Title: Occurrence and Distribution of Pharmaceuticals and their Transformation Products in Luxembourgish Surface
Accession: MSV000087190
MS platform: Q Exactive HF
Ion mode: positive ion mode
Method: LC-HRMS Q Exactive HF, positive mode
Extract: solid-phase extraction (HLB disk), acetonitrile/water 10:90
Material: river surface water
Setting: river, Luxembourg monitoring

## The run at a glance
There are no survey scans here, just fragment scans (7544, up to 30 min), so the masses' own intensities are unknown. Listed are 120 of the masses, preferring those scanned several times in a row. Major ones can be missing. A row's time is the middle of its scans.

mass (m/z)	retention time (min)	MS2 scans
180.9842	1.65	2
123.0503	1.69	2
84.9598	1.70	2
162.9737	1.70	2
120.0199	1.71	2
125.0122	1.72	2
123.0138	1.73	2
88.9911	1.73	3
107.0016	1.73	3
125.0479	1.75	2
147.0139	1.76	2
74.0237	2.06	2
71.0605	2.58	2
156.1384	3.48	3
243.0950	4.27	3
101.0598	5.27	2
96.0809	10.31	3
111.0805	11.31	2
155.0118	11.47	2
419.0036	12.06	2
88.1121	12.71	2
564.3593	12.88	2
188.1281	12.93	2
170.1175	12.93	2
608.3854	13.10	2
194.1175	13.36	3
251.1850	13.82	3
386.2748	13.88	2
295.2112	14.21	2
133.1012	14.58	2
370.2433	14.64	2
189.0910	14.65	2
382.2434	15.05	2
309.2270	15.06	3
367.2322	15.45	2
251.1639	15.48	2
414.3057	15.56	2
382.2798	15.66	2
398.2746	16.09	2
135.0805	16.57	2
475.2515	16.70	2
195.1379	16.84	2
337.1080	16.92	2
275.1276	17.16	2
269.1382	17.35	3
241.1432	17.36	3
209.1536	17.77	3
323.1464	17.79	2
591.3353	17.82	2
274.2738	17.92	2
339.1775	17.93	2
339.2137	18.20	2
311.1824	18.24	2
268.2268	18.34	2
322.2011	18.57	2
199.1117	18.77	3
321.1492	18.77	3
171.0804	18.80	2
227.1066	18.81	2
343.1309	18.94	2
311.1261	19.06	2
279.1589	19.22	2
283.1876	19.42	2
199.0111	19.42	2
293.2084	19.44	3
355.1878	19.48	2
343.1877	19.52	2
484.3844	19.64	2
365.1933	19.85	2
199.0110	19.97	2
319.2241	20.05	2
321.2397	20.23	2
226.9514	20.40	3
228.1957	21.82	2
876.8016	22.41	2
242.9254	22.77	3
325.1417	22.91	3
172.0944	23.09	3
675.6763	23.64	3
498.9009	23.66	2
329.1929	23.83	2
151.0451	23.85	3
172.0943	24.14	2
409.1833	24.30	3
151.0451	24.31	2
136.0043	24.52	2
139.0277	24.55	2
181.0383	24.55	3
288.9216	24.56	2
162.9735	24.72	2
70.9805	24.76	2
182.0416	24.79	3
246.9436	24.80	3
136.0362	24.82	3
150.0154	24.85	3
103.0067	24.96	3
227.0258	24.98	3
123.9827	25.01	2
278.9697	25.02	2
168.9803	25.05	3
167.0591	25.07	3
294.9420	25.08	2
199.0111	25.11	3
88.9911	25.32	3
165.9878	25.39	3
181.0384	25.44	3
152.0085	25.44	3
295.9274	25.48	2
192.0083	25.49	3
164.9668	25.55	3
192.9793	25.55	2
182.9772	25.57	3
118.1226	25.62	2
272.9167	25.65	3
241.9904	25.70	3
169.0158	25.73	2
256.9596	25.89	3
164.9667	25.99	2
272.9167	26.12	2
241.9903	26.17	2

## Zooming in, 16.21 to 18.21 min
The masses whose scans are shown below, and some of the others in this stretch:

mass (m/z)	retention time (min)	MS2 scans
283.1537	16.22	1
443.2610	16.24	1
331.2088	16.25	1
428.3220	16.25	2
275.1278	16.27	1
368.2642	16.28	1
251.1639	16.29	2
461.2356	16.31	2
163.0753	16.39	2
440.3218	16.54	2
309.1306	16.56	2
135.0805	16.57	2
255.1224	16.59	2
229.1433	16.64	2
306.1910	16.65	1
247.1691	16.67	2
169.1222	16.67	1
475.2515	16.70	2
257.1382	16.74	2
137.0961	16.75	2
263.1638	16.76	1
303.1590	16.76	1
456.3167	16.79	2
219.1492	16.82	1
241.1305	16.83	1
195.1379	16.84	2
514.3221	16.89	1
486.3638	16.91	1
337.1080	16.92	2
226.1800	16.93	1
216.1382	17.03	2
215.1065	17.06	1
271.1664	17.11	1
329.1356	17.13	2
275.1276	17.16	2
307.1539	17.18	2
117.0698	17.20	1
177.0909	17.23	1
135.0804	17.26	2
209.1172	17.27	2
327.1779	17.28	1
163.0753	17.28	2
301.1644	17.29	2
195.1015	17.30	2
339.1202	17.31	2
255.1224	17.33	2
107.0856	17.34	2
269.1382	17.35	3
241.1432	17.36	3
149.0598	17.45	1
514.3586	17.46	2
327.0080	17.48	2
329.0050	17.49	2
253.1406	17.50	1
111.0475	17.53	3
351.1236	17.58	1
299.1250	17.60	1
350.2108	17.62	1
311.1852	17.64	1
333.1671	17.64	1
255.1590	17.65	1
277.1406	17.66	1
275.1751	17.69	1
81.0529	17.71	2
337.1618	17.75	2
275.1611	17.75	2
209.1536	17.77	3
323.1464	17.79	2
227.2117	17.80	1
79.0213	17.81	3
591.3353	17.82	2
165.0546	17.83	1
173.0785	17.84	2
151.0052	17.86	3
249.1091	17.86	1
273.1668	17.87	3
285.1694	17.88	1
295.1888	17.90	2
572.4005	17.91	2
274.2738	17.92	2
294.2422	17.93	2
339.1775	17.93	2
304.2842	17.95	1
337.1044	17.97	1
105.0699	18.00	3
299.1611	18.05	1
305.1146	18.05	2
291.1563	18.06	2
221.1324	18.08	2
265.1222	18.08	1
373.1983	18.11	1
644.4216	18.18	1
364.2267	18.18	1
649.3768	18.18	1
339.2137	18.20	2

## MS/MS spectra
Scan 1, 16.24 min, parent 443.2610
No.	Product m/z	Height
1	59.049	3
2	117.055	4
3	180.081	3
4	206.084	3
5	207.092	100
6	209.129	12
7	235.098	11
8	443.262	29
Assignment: No confident match or formula.

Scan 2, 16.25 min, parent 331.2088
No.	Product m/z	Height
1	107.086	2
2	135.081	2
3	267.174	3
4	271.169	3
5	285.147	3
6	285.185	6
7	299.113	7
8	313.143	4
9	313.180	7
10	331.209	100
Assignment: By mass alone: 135.081 C9H11O+, 107.086 C8H11+.

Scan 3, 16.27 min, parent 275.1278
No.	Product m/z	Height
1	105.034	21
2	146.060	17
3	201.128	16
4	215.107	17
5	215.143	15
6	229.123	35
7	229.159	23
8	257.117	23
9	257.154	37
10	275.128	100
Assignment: The ion is C16H19O4+. Estimated probability 0.99.
Annotated peaks: 275.128 = C16H19O4+ (precursor) | 229.123 = C15H17O2+ loss of CH2O2 | 215.107 = C14H15O2+ loss of C2H4O2 | 201.128 = C14H17O+ loss of C2H2O3 | 105.034 = C7H5O+

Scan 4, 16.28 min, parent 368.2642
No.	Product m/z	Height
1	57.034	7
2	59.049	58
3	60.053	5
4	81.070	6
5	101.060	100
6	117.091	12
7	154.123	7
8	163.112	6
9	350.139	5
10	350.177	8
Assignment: C17H38NO7+; most likely C17H34O7 as [M+NH4]+. No structure assigned. Estimated probability 0.74.
Annotated peaks: 163.112 = C11H15O+ | 154.123 = C9H16NO+ | 117.091 = C6H13O2+ | 101.060 = C5H9O2+ | 81.070 = C6H9+ | 59.049 = C3H7O+ | 57.034 = C3H5O+
Ranked candidates for C17H34O7 [M+NH4]+: 0.06 CC(=O)OC(C)COC(C)COC(C)COC(C)COC(C)CO (in silico) | 0.06 CC(=O)OCC(C)OCC(C)OCC(C)OCC(C)OCC(C)O (in silico) | 0.88 not listed

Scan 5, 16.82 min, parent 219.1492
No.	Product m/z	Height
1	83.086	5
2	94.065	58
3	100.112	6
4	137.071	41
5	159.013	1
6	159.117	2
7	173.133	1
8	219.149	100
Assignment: [M+H]+ of C13H18N2O, probably 1-cyclohexyl-3-phenylurea, O=C(Nc1ccccc1)NC1CCCCC1. Estimated probability 0.76. Class: Benzene and substituted derivatives.
Annotated peaks: 219.149 = C13H19N2O+ (precursor) | 137.071 = C7H9N2O+ loss of C6H10 | 100.112 = C6H14N+ | 94.065 = C6H8N+ | 83.086 = C6H11+
Ranked candidates for C13H18N2O [M+H]+: 0.76 1-cyclohexyl-3-phenylurea, O=C(Nc1ccccc1)NC1CCCCC1 | 0.24 not listed

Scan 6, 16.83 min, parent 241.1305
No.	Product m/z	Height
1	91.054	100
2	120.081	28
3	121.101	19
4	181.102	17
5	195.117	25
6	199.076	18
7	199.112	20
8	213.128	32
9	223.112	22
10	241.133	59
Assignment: Comes out with scan 5, and together they fit one molecule, C13H18N2O, as [M+H]+ there and [M+Na]+ here. From this scan alone: By mass alone: 121.101 C9H13+, 120.081 C8H10N+, 91.054 C7H7+. Possible markers: 120.081 (phenylalanine immonium), 91.054 (benzyl or tropylium).

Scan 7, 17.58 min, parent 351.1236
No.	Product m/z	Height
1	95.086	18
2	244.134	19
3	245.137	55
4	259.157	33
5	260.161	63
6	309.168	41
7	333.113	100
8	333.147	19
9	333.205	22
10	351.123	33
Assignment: Tentative composition C21H19O5+. This scan alone may not settle the call.

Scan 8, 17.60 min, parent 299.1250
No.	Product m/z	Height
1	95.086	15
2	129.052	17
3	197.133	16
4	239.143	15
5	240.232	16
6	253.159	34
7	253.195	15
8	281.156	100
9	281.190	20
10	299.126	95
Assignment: The ion is C16H20NaO4+. This ion alone may not settle the call.

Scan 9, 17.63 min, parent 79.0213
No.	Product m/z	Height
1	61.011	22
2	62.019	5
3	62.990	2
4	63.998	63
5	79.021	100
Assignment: Dimethyl sulfoxide, C[S+](C)[O-]; C2H6OS, [M+H]+. No standard was run. Estimated probability 0.90.
Annotated peaks: 79.021 = C2H7OS+ (precursor) | 61.011 = C2H5S+ loss of H2O
Ranked candidates for C2H6OS [M+H]+: 0.90 Dimethyl sulfoxide, C[S+](C)[O-] | 0.10 not listed

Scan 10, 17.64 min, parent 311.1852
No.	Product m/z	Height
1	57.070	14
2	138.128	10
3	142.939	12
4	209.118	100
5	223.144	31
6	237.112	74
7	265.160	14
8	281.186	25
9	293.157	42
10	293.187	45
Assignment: C17H27O5+; most likely C17H26O5 as [M+H]+. No structure assigned. This scan alone may not settle the call. Estimated probability 0.82.
Annotated peaks: 237.112 = C13H17O4+ loss of C4H10O | 209.118 = C12H17O3+ | 57.070 = C4H9+

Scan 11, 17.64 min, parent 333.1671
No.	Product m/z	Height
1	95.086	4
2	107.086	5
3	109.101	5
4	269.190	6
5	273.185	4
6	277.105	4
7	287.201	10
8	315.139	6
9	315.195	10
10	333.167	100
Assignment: Comes out with scan 10, and together they fit one molecule, C17H26O5, as [M+H]+ there and [M+Na]+ here. So this ion is probably C17H26NaO5+.
Annotated peaks: 333.167 = C17H26NaO5+ (precursor) | 277.105 = C13H18NaO5+ loss of C4H8 | 109.101 = C8H13+ | 107.086 = C8H11+ | 95.086 = C7H11+

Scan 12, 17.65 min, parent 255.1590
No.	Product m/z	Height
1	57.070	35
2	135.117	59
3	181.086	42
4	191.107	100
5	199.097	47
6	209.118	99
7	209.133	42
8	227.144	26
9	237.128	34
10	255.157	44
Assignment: Tentative composition C14H23O4+. Estimated probability 0.56.
Annotated peaks: 255.157 = C14H23O4+ (precursor) | 209.118 = C12H17O3+ loss of C2H6O | 199.097 = C10H15O4+ loss of C4H8 | 191.107 = C12H15O2+ | 181.086 = C10H13O3+ loss of C4H10O | 135.117 = C10H15+ | 57.070 = C4H9+

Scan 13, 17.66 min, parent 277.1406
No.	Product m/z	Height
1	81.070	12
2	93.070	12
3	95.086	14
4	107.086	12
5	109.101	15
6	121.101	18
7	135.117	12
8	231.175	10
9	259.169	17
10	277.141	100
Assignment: Tentative composition C14H22NaO4+. This ion alone may not settle the call. Estimated probability 0.88.
Annotated peaks: 277.141 = C14H22NaO4+ (precursor) | 135.117 = C10H15+ | 121.101 = C9H13+ | 109.101 = C8H13+ | 107.086 = C8H11+ | 95.086 = C7H11+ | 93.070 = C7H9+ | 81.070 = C6H9+

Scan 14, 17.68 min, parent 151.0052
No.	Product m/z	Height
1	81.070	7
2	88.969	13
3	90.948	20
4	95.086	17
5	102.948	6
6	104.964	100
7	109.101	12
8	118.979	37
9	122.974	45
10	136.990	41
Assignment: Reads as inorganic or metal-containing ion. Estimated probability 0.80.

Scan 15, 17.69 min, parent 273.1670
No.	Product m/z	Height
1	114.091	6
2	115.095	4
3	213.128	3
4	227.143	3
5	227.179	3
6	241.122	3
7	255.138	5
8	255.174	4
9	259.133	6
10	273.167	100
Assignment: By mass alone: 114.091 C6H12NO+.

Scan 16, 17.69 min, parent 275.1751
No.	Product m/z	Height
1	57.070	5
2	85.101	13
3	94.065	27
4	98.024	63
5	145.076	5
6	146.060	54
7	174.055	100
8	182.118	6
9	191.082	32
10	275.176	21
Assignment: C16H23N2O2+; most likely C16H22N2O2 as [M+H]+. No structure assigned. Estimated probability 0.77.
Annotated peaks: 275.176 = C16H23N2O2+ (precursor) | 191.082 = C10H11N2O2+ loss of C6H12 | 182.118 = C10H16NO2+ loss of C6H7N | 174.055 = C10H8NO2+ | 146.060 = C9H8NO+ | 145.076 = C9H9N2+ | 98.024 = C4H4NO2+ | 94.065 = C6H8N+ | 85.101 = C6H13+ | 57.070 = C4H9+

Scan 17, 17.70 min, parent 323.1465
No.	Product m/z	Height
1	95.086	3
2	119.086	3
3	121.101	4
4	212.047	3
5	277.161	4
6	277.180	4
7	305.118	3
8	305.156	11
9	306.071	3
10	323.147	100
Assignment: C15H24NaO6+; most likely C15H24O6 as [M+Na]+. No structure assigned.

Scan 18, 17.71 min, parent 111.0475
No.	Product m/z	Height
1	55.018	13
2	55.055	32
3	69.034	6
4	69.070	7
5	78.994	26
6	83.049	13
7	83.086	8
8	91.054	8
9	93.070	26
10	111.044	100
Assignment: Unassigned.

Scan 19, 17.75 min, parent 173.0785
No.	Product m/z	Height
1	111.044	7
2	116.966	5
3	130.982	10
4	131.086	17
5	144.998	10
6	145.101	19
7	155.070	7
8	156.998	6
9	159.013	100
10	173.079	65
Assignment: Tentative composition C6H14NaO4+. This ion alone may not settle the call.

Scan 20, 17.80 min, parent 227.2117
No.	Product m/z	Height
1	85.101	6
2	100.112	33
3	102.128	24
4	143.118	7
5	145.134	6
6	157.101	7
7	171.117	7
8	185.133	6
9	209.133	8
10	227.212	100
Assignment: C13H27N2O+; most likely C13H26N2O as [M+H]+. No structure assigned. Estimated probability 0.94.
Annotated peaks: 227.212 = C13H27N2O+ (precursor) | 145.134 = C7H17N2O+ loss of C6H10 | 143.118 = C7H15N2O+ loss of C6H12 | 102.128 = C6H16N+ | 100.112 = C6H14N+ | 85.101 = C6H13+
Ranked candidates for C13H26N2O [M+H]+: 0.08 1-cyclohexyl-3-(3-methylpentan-2-yl)urea, CCC(C)C(C)NC(=O)NC1CCCCC1 | 0.06 1-cyclohexyl-3-(3,3-dimethylbutan-2-yl)urea, CC(NC(=O)NC1CCCCC1)C(C)(C)C | 0.86 not listed

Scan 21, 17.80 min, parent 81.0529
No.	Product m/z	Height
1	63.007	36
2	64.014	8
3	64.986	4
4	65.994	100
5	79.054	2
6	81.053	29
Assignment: Tentative composition C5H6N+. The selected precursor is its M+1 isotope peak.

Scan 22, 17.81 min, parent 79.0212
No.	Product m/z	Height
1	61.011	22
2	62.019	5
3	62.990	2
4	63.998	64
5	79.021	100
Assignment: Dimethyl sulfoxide, C[S+](C)[O-]; C2H6OS, [M+H]+. No standard was run. Estimated probability 0.90.
Annotated peaks: 79.021 = C2H7OS+ (precursor) | 61.011 = C2H5S+ loss of H2O
Ranked candidates for C2H6OS [M+H]+: 0.90 Dimethyl sulfoxide, C[S+](C)[O-] | 0.10 not listed

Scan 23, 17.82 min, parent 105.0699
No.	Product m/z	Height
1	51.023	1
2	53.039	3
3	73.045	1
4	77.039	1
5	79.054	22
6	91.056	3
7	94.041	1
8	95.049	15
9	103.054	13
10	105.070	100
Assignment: The ion is C8H9+.

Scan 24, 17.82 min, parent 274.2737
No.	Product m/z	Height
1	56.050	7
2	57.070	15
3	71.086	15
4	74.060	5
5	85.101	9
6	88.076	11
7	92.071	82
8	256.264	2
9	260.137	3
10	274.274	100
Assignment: C16H36NO2+; most likely C16H35NO2 as [M+H]+. No structure assigned. Estimated probability 0.75.
Annotated peaks: 274.274 = C16H36NO2+ (precursor) | 92.071 = C3H10NO2+ | 88.076 = C4H10NO+ | 85.101 = C6H13+ | 74.060 = C3H8NO+ | 71.086 = C5H11+ | 57.070 = C4H9+ | 56.050 = C3H6N+

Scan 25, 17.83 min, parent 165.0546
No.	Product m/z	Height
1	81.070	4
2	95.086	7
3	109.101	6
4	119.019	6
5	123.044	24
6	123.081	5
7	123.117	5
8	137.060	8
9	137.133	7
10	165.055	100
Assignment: Tentative composition C9H9O3+.

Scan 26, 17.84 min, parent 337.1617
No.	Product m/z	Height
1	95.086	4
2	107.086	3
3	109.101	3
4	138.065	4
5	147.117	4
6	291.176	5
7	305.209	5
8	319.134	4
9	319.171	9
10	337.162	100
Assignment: The ion is C16H26NaO6+. This ion alone may not settle the call. Estimated probability 0.94.
Annotated peaks: 337.162 = C16H26NaO6+ (precursor) | 147.117 = C11H15+ | 109.101 = C8H13+ | 107.086 = C8H11+ | 95.086 = C7H11+

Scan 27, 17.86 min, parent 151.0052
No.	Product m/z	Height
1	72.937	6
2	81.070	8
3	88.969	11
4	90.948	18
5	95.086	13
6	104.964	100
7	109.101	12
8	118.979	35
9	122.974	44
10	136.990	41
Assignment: Reads as inorganic or metal-containing ion. Estimated probability 0.80.

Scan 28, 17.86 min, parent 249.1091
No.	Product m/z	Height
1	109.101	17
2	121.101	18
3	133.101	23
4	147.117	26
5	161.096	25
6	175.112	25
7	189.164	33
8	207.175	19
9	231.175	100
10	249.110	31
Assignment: By mass alone: 147.117 C11H15+, 133.101 C10H13+, 121.101 C9H13+, 109.101 C8H13+.

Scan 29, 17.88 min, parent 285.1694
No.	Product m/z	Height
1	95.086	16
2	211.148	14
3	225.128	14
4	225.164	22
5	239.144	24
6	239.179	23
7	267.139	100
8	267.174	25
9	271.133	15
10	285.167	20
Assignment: Tentative composition C15H25O5+. This spectrum alone may not be enough to confirm it.

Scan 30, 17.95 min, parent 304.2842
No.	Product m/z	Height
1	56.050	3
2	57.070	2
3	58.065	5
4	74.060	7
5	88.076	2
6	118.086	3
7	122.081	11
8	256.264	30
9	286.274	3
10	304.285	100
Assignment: The ion is C17H38NO3+. Estimated probability 0.98. Class: Organonitrogen compounds.
Annotated peaks: 304.285 = C17H38NO3+ (precursor) | 286.274 = C17H36NO2+ loss of H2O | 256.264 = C16H34NO+ loss of CH4O2 | 122.081 = C4H12NO3+ | 118.086 = C5H12NO2+ | 88.076 = C4H10NO+ | 74.060 = C3H8NO+ | 58.065 = C3H8N+ | 57.070 = C4H9+ | 56.050 = C3H6N+

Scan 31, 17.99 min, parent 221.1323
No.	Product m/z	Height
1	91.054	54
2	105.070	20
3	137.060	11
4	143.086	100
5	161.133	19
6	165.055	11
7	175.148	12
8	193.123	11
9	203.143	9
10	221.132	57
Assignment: Tentative composition C17H17+. Estimated probability 0.88.
Annotated peaks: 221.132 = C17H17+ (precursor) | 143.086 = C11H11+ loss of C6H6 | 105.070 = C8H9+ | 91.054 = C7H7+

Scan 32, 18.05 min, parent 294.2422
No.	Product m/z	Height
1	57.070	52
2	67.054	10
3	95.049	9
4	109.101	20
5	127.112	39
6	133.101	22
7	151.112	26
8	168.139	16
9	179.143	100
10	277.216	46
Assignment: The ion is C18H32NO2+. Estimated probability 0.99.
Annotated peaks: 277.216 = C18H29O2+ loss of NH3 | 179.143 = C12H19O+ | 168.139 = C10H18NO+ | 151.112 = C10H15O+ | 133.101 = C10H13+ | 127.112 = C8H15O+ | 109.101 = C8H13+ | 95.049 = C6H7O+ | 67.054 = C5H7+ | 57.070 = C4H9+

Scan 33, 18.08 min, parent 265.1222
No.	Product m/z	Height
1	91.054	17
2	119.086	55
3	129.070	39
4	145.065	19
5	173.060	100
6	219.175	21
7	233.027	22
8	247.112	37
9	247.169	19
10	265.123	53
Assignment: The ion is C18H17O2+. Estimated probability 1.00.
Annotated peaks: 265.123 = C18H17O2+ (precursor) | 247.112 = C18H15O+ loss of H2O | 173.060 = C11H9O2+ loss of C7H8 | 145.065 = C10H9O+ | 129.070 = C10H9+ | 119.086 = C9H11+ | 91.054 = C7H7+

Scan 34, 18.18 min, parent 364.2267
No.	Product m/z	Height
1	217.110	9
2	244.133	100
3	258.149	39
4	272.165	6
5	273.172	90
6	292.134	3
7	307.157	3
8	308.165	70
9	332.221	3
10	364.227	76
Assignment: C24H30NO2+; most likely C24H29NO2 as [M+H]+. No structure assigned. Estimated probability 0.76.
Annotated peaks: 364.227 = C24H30NO2+ (precursor) | 308.165 = C20H22NO2+ loss of C4H8 | 273.172 = C17H23NO2+• | 272.165 = C17H22NO2+ loss of C7H8 | 258.149 = C16H20NO2+ | 244.133 = C15H18NO2+

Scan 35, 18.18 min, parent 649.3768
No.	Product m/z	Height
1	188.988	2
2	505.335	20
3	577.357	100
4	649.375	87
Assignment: C30H58NaO13+; most likely C30H58O13 as [M+Na]+. No structure assigned. Estimated probability 0.84. Class: Carboxylic acids and derivatives.
Annotated peaks: 649.375 = C30H58NaO13+ (precursor) | 577.357 = C27H54NaO11+ loss of C3H4O2 | 505.335 = C24H50NaO9+
Ranked candidates for C30H58O13 [M+Na]+: 0.12 CCCCCCCCC(=O)OCCOCCOCCOCCOCCOCCOCCOCCOCCOCCC(=O)O | 0.88 not listed

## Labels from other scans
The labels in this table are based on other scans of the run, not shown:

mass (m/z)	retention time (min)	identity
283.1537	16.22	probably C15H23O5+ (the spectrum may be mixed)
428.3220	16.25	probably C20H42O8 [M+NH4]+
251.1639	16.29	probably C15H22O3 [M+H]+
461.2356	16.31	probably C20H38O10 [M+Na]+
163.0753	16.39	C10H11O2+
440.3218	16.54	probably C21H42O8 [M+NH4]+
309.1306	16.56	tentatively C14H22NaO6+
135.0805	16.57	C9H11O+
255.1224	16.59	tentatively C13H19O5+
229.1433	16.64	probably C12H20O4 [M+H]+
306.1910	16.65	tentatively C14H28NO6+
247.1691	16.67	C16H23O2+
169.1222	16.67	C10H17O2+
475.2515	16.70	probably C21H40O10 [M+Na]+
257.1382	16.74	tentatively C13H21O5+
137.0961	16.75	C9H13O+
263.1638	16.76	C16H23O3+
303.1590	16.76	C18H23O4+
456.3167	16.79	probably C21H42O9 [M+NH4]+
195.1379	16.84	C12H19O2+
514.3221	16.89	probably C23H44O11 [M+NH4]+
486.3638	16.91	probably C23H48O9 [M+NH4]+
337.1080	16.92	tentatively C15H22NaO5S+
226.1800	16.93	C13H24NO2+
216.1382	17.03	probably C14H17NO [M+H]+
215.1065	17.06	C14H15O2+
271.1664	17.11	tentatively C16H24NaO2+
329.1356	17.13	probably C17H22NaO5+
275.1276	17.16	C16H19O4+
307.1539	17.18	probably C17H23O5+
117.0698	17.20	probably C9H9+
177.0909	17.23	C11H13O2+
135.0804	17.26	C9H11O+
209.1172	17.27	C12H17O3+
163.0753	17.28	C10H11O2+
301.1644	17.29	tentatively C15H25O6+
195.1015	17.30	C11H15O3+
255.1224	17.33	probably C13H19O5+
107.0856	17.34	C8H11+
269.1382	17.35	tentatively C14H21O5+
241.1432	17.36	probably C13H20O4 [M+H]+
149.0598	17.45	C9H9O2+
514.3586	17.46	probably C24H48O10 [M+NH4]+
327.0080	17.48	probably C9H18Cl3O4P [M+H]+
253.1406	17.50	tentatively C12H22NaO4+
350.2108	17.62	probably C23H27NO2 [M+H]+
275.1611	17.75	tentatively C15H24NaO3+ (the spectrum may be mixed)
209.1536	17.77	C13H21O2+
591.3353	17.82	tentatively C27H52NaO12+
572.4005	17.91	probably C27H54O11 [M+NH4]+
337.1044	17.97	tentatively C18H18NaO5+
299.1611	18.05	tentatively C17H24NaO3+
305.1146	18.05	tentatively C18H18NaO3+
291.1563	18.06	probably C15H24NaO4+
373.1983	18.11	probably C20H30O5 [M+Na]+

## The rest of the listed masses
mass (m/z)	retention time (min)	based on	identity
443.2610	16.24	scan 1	unassigned
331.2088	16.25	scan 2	unassigned
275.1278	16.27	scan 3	C16H19O4+
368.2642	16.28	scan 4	probably C17H34O7 [M+NH4]+
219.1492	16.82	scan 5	likely 1-cyclohexyl-3-phenylurea, C13H18N2O [M+H]+
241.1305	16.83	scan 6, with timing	probably [M+Na]+ of the molecule that gives 219.1492 (likely 1-cyclohexyl-3-phenylurea)
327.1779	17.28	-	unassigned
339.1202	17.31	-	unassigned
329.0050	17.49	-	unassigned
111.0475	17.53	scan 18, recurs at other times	unassigned (perhaps background, or a peak's tail)
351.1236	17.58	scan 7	tentatively C21H19O5+
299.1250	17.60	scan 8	probably C16H20NaO4+
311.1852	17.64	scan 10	probably C17H26O5 [M+H]+
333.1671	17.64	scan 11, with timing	probably [M+Na]+ of the molecule that gives 311.1852 (C17H26O5)
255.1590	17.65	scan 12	tentatively C14H23O4+
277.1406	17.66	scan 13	tentatively C14H22NaO4+
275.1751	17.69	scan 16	probably C16H22N2O2 [M+H]+
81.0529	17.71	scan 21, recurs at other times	perhaps an isotope peak of C5H6N+ (perhaps background, or a peak's tail)
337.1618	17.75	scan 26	probably C16H26NaO6+
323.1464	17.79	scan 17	probably C15H24O6 [M+Na]+
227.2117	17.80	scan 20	probably C13H26N2O [M+H]+
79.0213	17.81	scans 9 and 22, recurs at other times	Dimethyl sulfoxide, C2H6OS [M+H]+, usually a lab contaminant (perhaps background, or a peak's tail)
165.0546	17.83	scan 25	tentatively C9H9O3+
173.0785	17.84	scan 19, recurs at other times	tentatively C6H14NaO4+ (perhaps background, or a peak's tail)
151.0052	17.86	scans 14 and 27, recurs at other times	probably an inorganic or metal-containing ion (perhaps background, or a peak's tail)
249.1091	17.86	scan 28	unassigned
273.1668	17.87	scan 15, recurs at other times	unassigned (perhaps background, or a peak's tail)
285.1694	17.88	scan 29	tentatively C15H25O5+
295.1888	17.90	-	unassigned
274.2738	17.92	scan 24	probably C16H35NO2 [M+H]+
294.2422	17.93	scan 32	C18H32NO2+
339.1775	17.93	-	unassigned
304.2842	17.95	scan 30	C17H38NO3+
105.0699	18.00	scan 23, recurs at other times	probably C8H9+ (perhaps background, or a peak's tail)
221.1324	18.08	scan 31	tentatively C17H17+
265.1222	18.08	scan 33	C18H17O2+
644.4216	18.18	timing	probably [M+NH4]+ of the molecule that gives 649.3768 (C30H58O13)
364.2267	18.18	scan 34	probably C24H29NO2 [M+H]+
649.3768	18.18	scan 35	probably C30H58O13 [M+Na]+
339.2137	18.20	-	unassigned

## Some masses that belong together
- At 16.82 min, 2 masses probably come from one molecule, likely 1-cyclohexyl-3-phenylurea (C13H18N2O): 219.1492 [M+H]+ and 241.1305 [M+Na]+.
- At 17.64 min, 2 masses probably come from one molecule, C17H26O5: 311.1852 [M+H]+ and 333.1671 [M+Na]+.
- At 18.18 min, 2 masses probably come from one molecule, C30H58O13: 649.3768 [M+Na]+ and 644.4216 [M+NH4]+.